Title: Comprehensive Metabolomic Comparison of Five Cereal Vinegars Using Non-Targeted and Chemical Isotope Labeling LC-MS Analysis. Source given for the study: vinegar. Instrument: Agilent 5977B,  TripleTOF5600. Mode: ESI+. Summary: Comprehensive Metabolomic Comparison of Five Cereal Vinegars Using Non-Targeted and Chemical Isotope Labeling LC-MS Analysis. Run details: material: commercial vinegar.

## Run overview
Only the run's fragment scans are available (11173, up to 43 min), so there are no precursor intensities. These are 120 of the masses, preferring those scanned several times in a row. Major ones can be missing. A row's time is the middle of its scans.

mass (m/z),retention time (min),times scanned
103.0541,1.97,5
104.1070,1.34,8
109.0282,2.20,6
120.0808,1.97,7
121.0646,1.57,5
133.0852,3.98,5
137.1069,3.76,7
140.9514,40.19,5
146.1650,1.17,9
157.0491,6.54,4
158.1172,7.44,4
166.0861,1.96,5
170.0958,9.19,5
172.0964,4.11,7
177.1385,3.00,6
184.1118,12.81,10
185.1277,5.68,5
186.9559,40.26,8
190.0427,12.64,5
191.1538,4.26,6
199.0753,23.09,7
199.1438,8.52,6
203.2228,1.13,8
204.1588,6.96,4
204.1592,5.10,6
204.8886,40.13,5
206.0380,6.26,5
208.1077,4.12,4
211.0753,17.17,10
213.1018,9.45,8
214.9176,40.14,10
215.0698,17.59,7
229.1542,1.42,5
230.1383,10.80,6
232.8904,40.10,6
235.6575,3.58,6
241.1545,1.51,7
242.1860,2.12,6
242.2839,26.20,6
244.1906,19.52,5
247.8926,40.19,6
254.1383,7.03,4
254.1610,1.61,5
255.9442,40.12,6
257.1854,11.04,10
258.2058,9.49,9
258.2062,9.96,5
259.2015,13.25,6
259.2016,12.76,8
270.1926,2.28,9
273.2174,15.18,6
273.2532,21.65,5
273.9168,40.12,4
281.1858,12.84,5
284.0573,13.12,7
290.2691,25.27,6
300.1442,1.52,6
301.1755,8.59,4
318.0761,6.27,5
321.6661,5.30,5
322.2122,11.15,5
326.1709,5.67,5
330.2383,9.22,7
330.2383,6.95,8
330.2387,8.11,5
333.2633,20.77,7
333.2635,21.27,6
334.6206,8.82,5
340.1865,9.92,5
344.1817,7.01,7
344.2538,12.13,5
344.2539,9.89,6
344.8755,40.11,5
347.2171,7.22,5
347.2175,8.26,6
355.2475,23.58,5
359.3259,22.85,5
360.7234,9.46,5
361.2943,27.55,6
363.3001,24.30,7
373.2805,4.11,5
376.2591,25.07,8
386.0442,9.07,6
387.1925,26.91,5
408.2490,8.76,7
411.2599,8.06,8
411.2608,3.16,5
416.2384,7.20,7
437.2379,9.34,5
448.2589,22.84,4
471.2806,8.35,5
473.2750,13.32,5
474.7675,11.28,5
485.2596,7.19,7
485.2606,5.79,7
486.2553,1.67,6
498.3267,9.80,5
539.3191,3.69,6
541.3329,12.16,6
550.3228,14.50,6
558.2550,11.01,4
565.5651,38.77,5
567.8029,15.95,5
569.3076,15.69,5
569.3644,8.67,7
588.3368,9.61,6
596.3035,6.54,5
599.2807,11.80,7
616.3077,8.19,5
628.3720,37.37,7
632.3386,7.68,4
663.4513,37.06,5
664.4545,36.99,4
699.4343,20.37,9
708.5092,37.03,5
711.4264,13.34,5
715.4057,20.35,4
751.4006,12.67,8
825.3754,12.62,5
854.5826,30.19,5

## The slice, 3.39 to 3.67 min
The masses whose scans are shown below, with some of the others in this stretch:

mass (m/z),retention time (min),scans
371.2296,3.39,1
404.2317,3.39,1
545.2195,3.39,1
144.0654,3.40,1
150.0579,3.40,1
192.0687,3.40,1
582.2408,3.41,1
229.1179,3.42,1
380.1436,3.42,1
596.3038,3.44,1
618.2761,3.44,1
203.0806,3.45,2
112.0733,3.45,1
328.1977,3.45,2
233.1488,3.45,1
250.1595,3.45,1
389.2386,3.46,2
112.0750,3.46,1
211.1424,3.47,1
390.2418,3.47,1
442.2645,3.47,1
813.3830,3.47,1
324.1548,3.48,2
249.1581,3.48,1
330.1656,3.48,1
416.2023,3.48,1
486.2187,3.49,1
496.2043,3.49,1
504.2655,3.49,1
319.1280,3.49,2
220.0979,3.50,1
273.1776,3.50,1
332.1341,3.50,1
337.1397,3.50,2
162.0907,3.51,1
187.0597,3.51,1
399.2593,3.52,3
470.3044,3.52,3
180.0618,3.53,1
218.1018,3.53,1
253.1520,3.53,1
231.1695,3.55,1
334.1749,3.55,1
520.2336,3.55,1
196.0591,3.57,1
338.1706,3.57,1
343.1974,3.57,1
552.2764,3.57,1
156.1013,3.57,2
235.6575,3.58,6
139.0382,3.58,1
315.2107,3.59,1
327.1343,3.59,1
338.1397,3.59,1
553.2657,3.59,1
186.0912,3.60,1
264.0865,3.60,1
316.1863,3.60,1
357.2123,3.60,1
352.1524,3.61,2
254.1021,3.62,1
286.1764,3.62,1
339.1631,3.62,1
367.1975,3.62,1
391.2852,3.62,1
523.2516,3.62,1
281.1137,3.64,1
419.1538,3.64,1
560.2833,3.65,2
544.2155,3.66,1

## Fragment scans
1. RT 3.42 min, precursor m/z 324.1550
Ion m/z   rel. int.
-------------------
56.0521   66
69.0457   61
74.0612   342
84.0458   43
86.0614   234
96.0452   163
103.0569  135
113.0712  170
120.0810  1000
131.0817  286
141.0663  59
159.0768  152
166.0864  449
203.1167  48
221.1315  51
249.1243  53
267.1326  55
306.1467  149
[M+H]+ of C15H21N3O5; probably Gly-Thr-Phe, CC(O)C(NC(=O)CN)C(=O)NC(Cc1ccccc1)C(=O)O or a near isomer. (p = 0.72). Likely class: Carboxylic acids and derivatives.
Peak formulas, by exact mass:
  69.0457 C3H5N2+
  74.0612 C3H8NO+
  96.0452 C5H6NO+
  113.0712 C5H9N2O+
  120.0810 C8H10N+
  131.0817 C5H11N2O2+
  141.0663 C6H9N2O2+
  159.0768 C6H11N2O3+
  166.0864 C9H12NO2+
  203.1167 C12H15N2O+
  249.1243 C13H17N2O3+ (C2H5NO2 lost)
  267.1326 C13H19N2O4+ (C2H3NO lost)
  306.1467 C15H20N3O4+ (H2O lost)

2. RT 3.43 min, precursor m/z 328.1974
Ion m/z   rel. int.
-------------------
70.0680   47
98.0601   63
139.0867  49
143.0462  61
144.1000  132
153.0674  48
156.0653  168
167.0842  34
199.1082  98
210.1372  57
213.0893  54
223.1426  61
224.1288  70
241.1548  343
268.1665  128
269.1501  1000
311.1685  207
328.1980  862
Likely formula C14H25N5O4 ([M+H]+, ion C14H26N5O4+). (p = 0.99).
Peak formulas, by exact mass:
  98.0601 C5H8NO+
  139.0867 C7H11N2O+
  143.0462 C5H7N2O3+
  156.0653 C7H10NO3+
  199.1082 C9H15N2O3+
  224.1288 C12H18NO3+
  241.1548 C12H21N2O3+ (C2H5N3O lost)
  268.1665 C13H22N3O3+ (CH4N2O lost)
  269.1501 C13H21N2O4+ (CH5N3 lost)
  328.1980 precursor

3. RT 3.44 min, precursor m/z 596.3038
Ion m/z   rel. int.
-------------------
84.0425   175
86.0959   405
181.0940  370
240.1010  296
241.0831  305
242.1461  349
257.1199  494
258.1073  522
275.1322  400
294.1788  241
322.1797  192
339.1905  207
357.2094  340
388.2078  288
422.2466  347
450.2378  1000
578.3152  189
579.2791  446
Losses from the precursor: NH3 to 579.2791. Fragments with one fitting formula: 86.0959 C5H12N+. Often a marker: 86.0959 (leucine or isoleucine immonium); isomers are possible.

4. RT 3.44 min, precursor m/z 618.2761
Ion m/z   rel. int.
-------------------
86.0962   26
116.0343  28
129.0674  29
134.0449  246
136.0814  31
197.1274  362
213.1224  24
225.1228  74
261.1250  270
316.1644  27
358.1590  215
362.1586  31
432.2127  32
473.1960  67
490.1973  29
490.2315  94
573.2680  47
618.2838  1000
Fragments with one fitting formula: 116.0343 C4H6NO3+, 86.0962 C5H12N+.

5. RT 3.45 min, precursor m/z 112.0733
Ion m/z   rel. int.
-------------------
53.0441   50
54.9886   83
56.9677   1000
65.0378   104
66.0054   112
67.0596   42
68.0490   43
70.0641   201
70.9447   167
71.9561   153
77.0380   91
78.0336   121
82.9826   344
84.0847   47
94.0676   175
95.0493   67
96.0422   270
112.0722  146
Losses from the precursor: C2H2O to 70.0641. Fragments with one fitting formula: 70.0641 C4H8N+. Often a marker: 70.0641 (proline immonium); isomers are possible.

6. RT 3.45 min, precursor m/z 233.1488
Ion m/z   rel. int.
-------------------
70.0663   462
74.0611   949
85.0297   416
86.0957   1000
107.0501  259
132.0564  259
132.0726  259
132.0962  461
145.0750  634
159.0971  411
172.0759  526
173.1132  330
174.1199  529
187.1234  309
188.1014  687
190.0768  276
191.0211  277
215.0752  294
Tentative composition C10H21N2O4+.

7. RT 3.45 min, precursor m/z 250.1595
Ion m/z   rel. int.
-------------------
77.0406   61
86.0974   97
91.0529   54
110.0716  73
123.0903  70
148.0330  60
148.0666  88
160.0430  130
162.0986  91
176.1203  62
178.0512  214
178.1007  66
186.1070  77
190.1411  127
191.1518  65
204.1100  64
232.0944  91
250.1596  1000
Fragments with one fitting formula: 86.0974 C5H12N+. Often a marker: 86.0974 (leucine or isoleucine immonium); isomers are possible.

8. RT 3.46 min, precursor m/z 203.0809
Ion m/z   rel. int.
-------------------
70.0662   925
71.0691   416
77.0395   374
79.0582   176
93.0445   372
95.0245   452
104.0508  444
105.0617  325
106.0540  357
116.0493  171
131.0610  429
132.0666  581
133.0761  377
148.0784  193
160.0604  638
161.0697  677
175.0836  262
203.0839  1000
Fragments with one fitting formula: 133.0761 C8H9N2+, 132.0666 C5H10NO3+, 116.0493 C8H6N+, 104.0508 C7H6N+, 93.0445 C5H5N2+, 77.0395 C6H5+, 70.0662 C4H8N+. Often a marker: 70.0662 (proline immonium); isomers are possible.

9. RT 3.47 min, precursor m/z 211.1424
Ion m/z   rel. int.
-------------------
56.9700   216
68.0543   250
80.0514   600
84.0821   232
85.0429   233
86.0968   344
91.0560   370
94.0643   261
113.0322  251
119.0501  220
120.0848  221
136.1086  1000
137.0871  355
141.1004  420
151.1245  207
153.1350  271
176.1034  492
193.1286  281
Fragments with one fitting formula: 86.0968 C5H12N+. Often a marker: 86.0968 (leucine or isoleucine immonium); isomers are possible.

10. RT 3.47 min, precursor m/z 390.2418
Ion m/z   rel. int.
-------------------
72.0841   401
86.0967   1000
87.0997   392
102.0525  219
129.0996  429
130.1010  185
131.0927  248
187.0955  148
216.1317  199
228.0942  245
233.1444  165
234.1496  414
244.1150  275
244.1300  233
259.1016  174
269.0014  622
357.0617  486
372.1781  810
Tentative composition C17H33N4O6+. What was isolated is the M+1 isotope of that ion.

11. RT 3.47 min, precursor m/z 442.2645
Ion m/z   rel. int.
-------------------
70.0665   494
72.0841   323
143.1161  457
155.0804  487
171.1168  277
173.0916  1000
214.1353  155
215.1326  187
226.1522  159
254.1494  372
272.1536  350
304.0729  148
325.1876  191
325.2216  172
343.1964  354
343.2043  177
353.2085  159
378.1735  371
Fragments with one fitting formula: 171.1168 C13H15+.

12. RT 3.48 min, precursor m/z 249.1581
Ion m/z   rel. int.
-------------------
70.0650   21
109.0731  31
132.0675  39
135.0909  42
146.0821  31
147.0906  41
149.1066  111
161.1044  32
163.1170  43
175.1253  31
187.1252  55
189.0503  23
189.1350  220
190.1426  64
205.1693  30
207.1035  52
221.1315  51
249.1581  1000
Losses from the precursor: CO2 to 205.1693. Fragments with one fitting formula: 146.0821 C6H12NO3+, 70.0650 C4H8N+.

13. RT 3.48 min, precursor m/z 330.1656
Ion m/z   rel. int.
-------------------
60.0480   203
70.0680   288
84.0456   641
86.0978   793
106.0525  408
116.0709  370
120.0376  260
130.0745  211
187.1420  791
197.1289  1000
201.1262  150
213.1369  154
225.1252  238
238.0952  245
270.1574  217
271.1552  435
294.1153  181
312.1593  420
Tentative composition C14H24N3O6+.

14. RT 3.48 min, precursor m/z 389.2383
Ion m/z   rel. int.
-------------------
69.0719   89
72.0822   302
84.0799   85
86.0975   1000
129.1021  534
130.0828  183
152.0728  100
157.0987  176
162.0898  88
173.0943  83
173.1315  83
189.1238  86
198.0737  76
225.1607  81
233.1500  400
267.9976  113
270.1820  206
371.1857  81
Tentative composition C17H33N4O6+. (p = 0.85).
Peak formulas, by exact mass:
  84.0799 C5H10N+
  86.0975 C5H12N+
  129.1021 C6H13N2O+
  173.1315 C13H17+
  189.1238 C8H17N2O3+
  198.0737 C4H12N3O6+
  225.1607 C12H21N2O2+
  233.1500 C10H21N2O4+
  270.1820 C13H24N3O3+

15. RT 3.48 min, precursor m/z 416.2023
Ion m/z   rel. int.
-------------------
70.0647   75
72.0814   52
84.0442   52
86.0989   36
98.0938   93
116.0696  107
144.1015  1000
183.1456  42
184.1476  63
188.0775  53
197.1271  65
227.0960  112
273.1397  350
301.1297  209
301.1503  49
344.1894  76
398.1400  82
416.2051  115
Tentative composition C18H30N3O8+. (p = 0.61).
Peak formulas, by exact mass:
  70.0647 C4H8N+
  72.0814 C4H10N+
  84.0442 C4H6NO+
  116.0696 C5H10NO2+
  144.1015 C7H14NO2+
  227.0960 C14H13NO2+•
  301.1297 C14H21O7+
  416.2051 precursor

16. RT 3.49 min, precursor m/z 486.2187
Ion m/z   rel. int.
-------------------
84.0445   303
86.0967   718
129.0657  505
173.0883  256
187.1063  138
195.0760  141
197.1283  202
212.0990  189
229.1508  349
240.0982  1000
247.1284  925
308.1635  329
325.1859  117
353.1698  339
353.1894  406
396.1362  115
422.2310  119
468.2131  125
Tentative composition C20H32N5O9+. (p = 0.57).
Peak formulas, by exact mass:
  84.0445 C4H6NO+
  86.0967 C5H12N+
  129.0657 C5H9N2O2+
  195.0760 C9H11N2O3+
  197.1283 C10H17N2O2+
  240.0982 C10H14N3O4+
  247.1284 C10H19N2O5+

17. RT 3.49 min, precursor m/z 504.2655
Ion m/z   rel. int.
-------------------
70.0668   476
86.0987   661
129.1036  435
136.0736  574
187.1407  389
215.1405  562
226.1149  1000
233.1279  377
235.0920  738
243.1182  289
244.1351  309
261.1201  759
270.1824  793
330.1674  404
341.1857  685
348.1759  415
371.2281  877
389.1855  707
Tentative composition C21H38N5O9+. (p = 0.67).
Peak formulas, by exact mass:
  129.1036 C6H13N2O+
  215.1405 C10H19N2O3+
  226.1149 C5H16N5O5+
  233.1279 C13H17N2O2+
  235.0920 C8H15N2O6+
  244.1351 C15H18NO2+
  261.1201 C9H17N4O5+
  270.1824 C13H24N3O3+
  330.1674 C14H24N3O6+
  341.1857 C20H25N2O3+
  348.1759 C14H26N3O7+
Possible structures for C21H37N5O9 [M+H]+ (probability):
  CC(C)CC(NC(=O)C(CCC(=O)O)NC(=O)C(CC(=O)O)NC(=O)C(N)CCCCN)C(=O)O 0.09
  CCC(C)C(NC(=O)C(NC(=O)CN)C(C)C)C(=O)NC(CCC(=O)O)C(=O)NC(CO)C(=O)O (in silico) 0.03
  other 0.88

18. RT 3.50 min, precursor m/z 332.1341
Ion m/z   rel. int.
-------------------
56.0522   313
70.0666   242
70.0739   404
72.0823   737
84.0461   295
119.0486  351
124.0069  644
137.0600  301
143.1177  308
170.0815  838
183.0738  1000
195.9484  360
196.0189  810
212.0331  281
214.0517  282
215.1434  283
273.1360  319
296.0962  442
Losses from the precursor: C6H10O5 to 170.0815.

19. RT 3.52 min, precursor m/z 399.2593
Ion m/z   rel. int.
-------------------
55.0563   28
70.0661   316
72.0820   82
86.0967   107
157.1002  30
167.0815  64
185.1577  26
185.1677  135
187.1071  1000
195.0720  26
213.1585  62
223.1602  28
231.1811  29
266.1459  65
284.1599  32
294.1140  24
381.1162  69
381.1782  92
Likely formula C19H34N4O5 ([M+H]+, ion C19H35N4O5+). (p = 0.95).
Peak formulas, by exact mass:
  70.0661 C4H8N+
  72.0820 C4H10N+
  86.0967 C5H12N+
  167.0815 C8H11N2O2+
  187.1071 C8H15N2O3+
  213.1585 C11H21N2O2+
Possible structures for C19H34N4O5 [M+H]+ (probability):
  CC(C)CC(N)C(=O)NC(C(=O)N1CCCC1C(=O)NC(C)C(=O)O)C(C)C (in silico) 0.06
  CCC(C)C(N)C(=O)NC(C(=O)N1CCCC1C(=O)NC(C)C(=O)O)C(C)C (in silico) 0.04
  CCC(C)C(NC(=O)C(N)C(C)C)C(=O)N1CCCC1C(=O)NC(C)C(=O)O (in silico) 0.04
  other 0.86

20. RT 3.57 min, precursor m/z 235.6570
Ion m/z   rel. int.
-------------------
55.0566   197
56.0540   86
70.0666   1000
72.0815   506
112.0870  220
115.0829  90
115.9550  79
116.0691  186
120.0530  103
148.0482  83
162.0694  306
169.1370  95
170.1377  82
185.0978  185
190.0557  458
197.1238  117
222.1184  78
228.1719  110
No annotation.

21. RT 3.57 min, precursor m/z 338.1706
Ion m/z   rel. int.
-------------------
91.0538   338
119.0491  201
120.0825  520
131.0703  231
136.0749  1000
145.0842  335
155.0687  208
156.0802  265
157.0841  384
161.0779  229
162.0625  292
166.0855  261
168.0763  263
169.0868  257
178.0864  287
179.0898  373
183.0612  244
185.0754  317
Tentative composition C16H24N3O5+. This spectrum alone may not be enough to confirm it. (p = 0.62).
Peak formulas, by exact mass:
  91.0538 C7H7+
  119.0491 C8H7O+
  131.0703 C6H11O3+
  136.0749 C8H10NO+
  155.0687 C6H9N3O2+•
  156.0802 C11H10N+
  166.0855 C9H12NO2+
  168.0763 C7H10N3O2+
  169.0868 C9H13O3+
  178.0864 C10H12NO2+
Possible structures for C16H23N3O5 [M+H]+ (probability):
  Val-Gly-Tyr, CC(C)C(N)C(=O)NCC(=O)NC(Cc1ccc(O)cc1)C(=O)O 0.21
  other 0.79

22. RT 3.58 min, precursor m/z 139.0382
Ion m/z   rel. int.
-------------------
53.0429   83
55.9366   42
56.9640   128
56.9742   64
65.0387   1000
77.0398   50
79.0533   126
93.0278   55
Likely formula C7H6O3 ([M+H]+, ion C7H7O3+). (p = 0.96).
Peak formulas, by exact mass:
  65.0387 C5H5+ (C2H2O3 lost)
  77.0398 C6H5+ (CH2O3 lost)
Possible structures for C7H6O3 [M+H]+ (probability):
  Salicylic acid, O=C(O)c1ccccc1O 0.45
  4-Hydroxybenzoic acid, O=C(O)c1ccc(O)cc1 0.05
  other 0.50

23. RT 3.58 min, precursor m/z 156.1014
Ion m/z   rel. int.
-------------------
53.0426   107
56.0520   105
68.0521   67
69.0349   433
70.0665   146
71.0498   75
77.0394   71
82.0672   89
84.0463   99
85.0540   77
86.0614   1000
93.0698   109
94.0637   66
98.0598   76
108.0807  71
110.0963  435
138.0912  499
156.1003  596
Losses from the precursor: H2O to 138.0912, CH2O2 to 110.0963. Fragments with one fitting formula: 110.0963 C7H12N+, 108.0807 C7H10N+, 93.0698 C7H9+, 71.0498 C4H7O+.

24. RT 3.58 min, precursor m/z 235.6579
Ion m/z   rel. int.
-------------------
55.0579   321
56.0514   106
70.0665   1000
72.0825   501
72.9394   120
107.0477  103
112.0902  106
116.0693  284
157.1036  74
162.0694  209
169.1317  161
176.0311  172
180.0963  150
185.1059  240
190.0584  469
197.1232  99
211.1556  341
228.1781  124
No confident match or formula.

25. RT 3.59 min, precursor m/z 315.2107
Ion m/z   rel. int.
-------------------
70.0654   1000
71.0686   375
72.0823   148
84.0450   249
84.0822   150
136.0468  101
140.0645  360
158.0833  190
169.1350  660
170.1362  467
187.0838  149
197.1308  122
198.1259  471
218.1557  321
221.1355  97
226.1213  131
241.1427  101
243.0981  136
Tentatively Pro-Val-Val, CC(C)C(NC(=O)C(NC(=O)C1CCCN1)C(C)C)C(=O)O or a related isomer (C15H27N3O4, [M+H]+). What was isolated is the M+1 isotope of that ion. (p = 0.56)

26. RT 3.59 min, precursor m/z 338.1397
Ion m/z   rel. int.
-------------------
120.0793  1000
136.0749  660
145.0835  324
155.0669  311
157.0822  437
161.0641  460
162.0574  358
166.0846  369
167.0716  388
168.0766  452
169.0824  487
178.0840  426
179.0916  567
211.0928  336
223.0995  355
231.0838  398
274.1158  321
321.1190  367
Tentative composition C16H21N2O6+. What was isolated is the M+1 isotope of that ion. (p = 0.68)

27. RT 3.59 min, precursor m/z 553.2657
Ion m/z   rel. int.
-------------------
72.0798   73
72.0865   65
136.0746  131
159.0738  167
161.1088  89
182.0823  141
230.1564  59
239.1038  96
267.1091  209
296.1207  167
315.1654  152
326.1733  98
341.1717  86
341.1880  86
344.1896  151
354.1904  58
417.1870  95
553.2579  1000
Fragments with one fitting formula: 72.0798 C4H10N+.

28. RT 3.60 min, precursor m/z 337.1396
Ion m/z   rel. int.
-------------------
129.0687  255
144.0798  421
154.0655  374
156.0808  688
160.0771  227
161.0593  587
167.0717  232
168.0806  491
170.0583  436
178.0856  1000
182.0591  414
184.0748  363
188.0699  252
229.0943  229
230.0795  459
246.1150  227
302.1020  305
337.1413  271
Losses from the precursor: H2O + NH3 to 302.1020. Fragments with one fitting formula: 156.0808 C11H10N+. Tentative formulas, best first: C16H21N2O6+, score 0.16. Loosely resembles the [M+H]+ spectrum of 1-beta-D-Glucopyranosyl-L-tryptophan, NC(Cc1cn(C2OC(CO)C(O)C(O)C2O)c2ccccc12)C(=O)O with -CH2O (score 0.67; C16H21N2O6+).

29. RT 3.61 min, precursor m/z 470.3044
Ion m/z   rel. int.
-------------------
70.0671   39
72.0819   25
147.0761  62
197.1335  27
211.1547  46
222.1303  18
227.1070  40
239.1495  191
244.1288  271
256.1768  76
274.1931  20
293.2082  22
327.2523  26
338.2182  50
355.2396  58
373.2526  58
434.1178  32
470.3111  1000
Fragments with one fitting formula: 147.0761 C5H11N2O3+, 72.0819 C4H10N+.

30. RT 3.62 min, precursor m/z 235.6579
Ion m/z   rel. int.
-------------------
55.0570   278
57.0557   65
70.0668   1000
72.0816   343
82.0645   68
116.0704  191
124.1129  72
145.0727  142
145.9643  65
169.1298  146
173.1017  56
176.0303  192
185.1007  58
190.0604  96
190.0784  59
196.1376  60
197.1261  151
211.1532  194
No annotation.

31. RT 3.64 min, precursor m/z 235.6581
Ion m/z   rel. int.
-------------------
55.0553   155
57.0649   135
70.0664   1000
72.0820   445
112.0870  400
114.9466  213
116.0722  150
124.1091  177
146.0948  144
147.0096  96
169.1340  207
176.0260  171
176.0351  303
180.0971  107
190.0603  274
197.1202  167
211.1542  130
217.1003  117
Not annotated.

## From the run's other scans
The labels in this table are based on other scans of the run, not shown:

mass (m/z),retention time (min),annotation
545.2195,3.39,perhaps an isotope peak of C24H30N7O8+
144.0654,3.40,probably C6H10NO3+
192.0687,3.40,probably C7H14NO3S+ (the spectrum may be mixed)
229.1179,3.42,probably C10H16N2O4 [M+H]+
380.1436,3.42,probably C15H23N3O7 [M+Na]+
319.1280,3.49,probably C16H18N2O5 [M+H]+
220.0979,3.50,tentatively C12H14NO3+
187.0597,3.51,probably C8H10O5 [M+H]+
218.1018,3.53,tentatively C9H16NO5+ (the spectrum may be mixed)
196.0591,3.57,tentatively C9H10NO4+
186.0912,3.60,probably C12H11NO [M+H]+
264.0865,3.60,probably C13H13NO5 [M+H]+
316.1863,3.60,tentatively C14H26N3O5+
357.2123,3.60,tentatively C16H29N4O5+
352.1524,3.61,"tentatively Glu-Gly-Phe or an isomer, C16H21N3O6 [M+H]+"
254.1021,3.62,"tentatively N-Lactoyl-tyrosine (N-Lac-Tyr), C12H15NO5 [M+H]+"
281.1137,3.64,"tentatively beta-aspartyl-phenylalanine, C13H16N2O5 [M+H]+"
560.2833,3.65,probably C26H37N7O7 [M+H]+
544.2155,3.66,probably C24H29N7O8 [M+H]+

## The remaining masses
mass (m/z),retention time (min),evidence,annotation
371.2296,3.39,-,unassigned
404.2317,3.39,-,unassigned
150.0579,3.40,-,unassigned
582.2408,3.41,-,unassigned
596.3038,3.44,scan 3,unassigned
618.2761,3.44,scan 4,unassigned
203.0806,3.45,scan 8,unassigned
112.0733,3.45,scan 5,unassigned
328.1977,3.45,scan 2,probably C14H25N5O4 [M+H]+
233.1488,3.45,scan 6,tentatively C10H21N2O4+
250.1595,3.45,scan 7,unassigned
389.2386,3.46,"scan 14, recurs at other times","tentatively C17H33N4O6+ (perhaps background, or a peak's tail)"
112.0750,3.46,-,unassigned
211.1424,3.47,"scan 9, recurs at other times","unassigned (perhaps background, or a peak's tail)"
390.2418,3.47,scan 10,perhaps an isotope peak of C17H33N4O6+
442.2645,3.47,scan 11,unassigned
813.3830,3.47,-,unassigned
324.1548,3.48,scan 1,"likely Gly-Thr-Phe or an isomer, C15H21N3O5 [M+H]+"
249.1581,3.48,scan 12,unassigned
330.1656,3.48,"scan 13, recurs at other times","tentatively C14H24N3O6+ (perhaps background, or a peak's tail)"
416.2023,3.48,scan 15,tentatively C18H30N3O8+
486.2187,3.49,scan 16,tentatively C20H32N5O9+
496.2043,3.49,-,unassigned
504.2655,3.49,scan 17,tentatively C21H38N5O9+
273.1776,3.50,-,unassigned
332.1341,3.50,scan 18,unassigned
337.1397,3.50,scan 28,unassigned
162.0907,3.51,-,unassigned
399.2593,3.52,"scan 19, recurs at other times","probably C19H34N4O5 [M+H]+ (perhaps background, or a peak's tail)"
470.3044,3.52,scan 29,unassigned
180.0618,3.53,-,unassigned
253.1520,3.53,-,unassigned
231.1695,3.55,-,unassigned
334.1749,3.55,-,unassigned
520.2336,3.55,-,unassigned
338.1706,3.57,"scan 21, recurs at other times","tentatively C16H24N3O5+ (perhaps background, or a peak's tail)"
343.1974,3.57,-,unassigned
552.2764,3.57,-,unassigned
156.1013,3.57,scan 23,unassigned
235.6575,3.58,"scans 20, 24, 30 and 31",unassigned
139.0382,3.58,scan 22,probably C7H6O3 [M+H]+
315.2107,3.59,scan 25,perhaps an isotope peak of C15H28N3O4+
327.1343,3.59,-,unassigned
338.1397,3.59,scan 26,perhaps an isotope peak of C16H21N2O6+
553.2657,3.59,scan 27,unassigned
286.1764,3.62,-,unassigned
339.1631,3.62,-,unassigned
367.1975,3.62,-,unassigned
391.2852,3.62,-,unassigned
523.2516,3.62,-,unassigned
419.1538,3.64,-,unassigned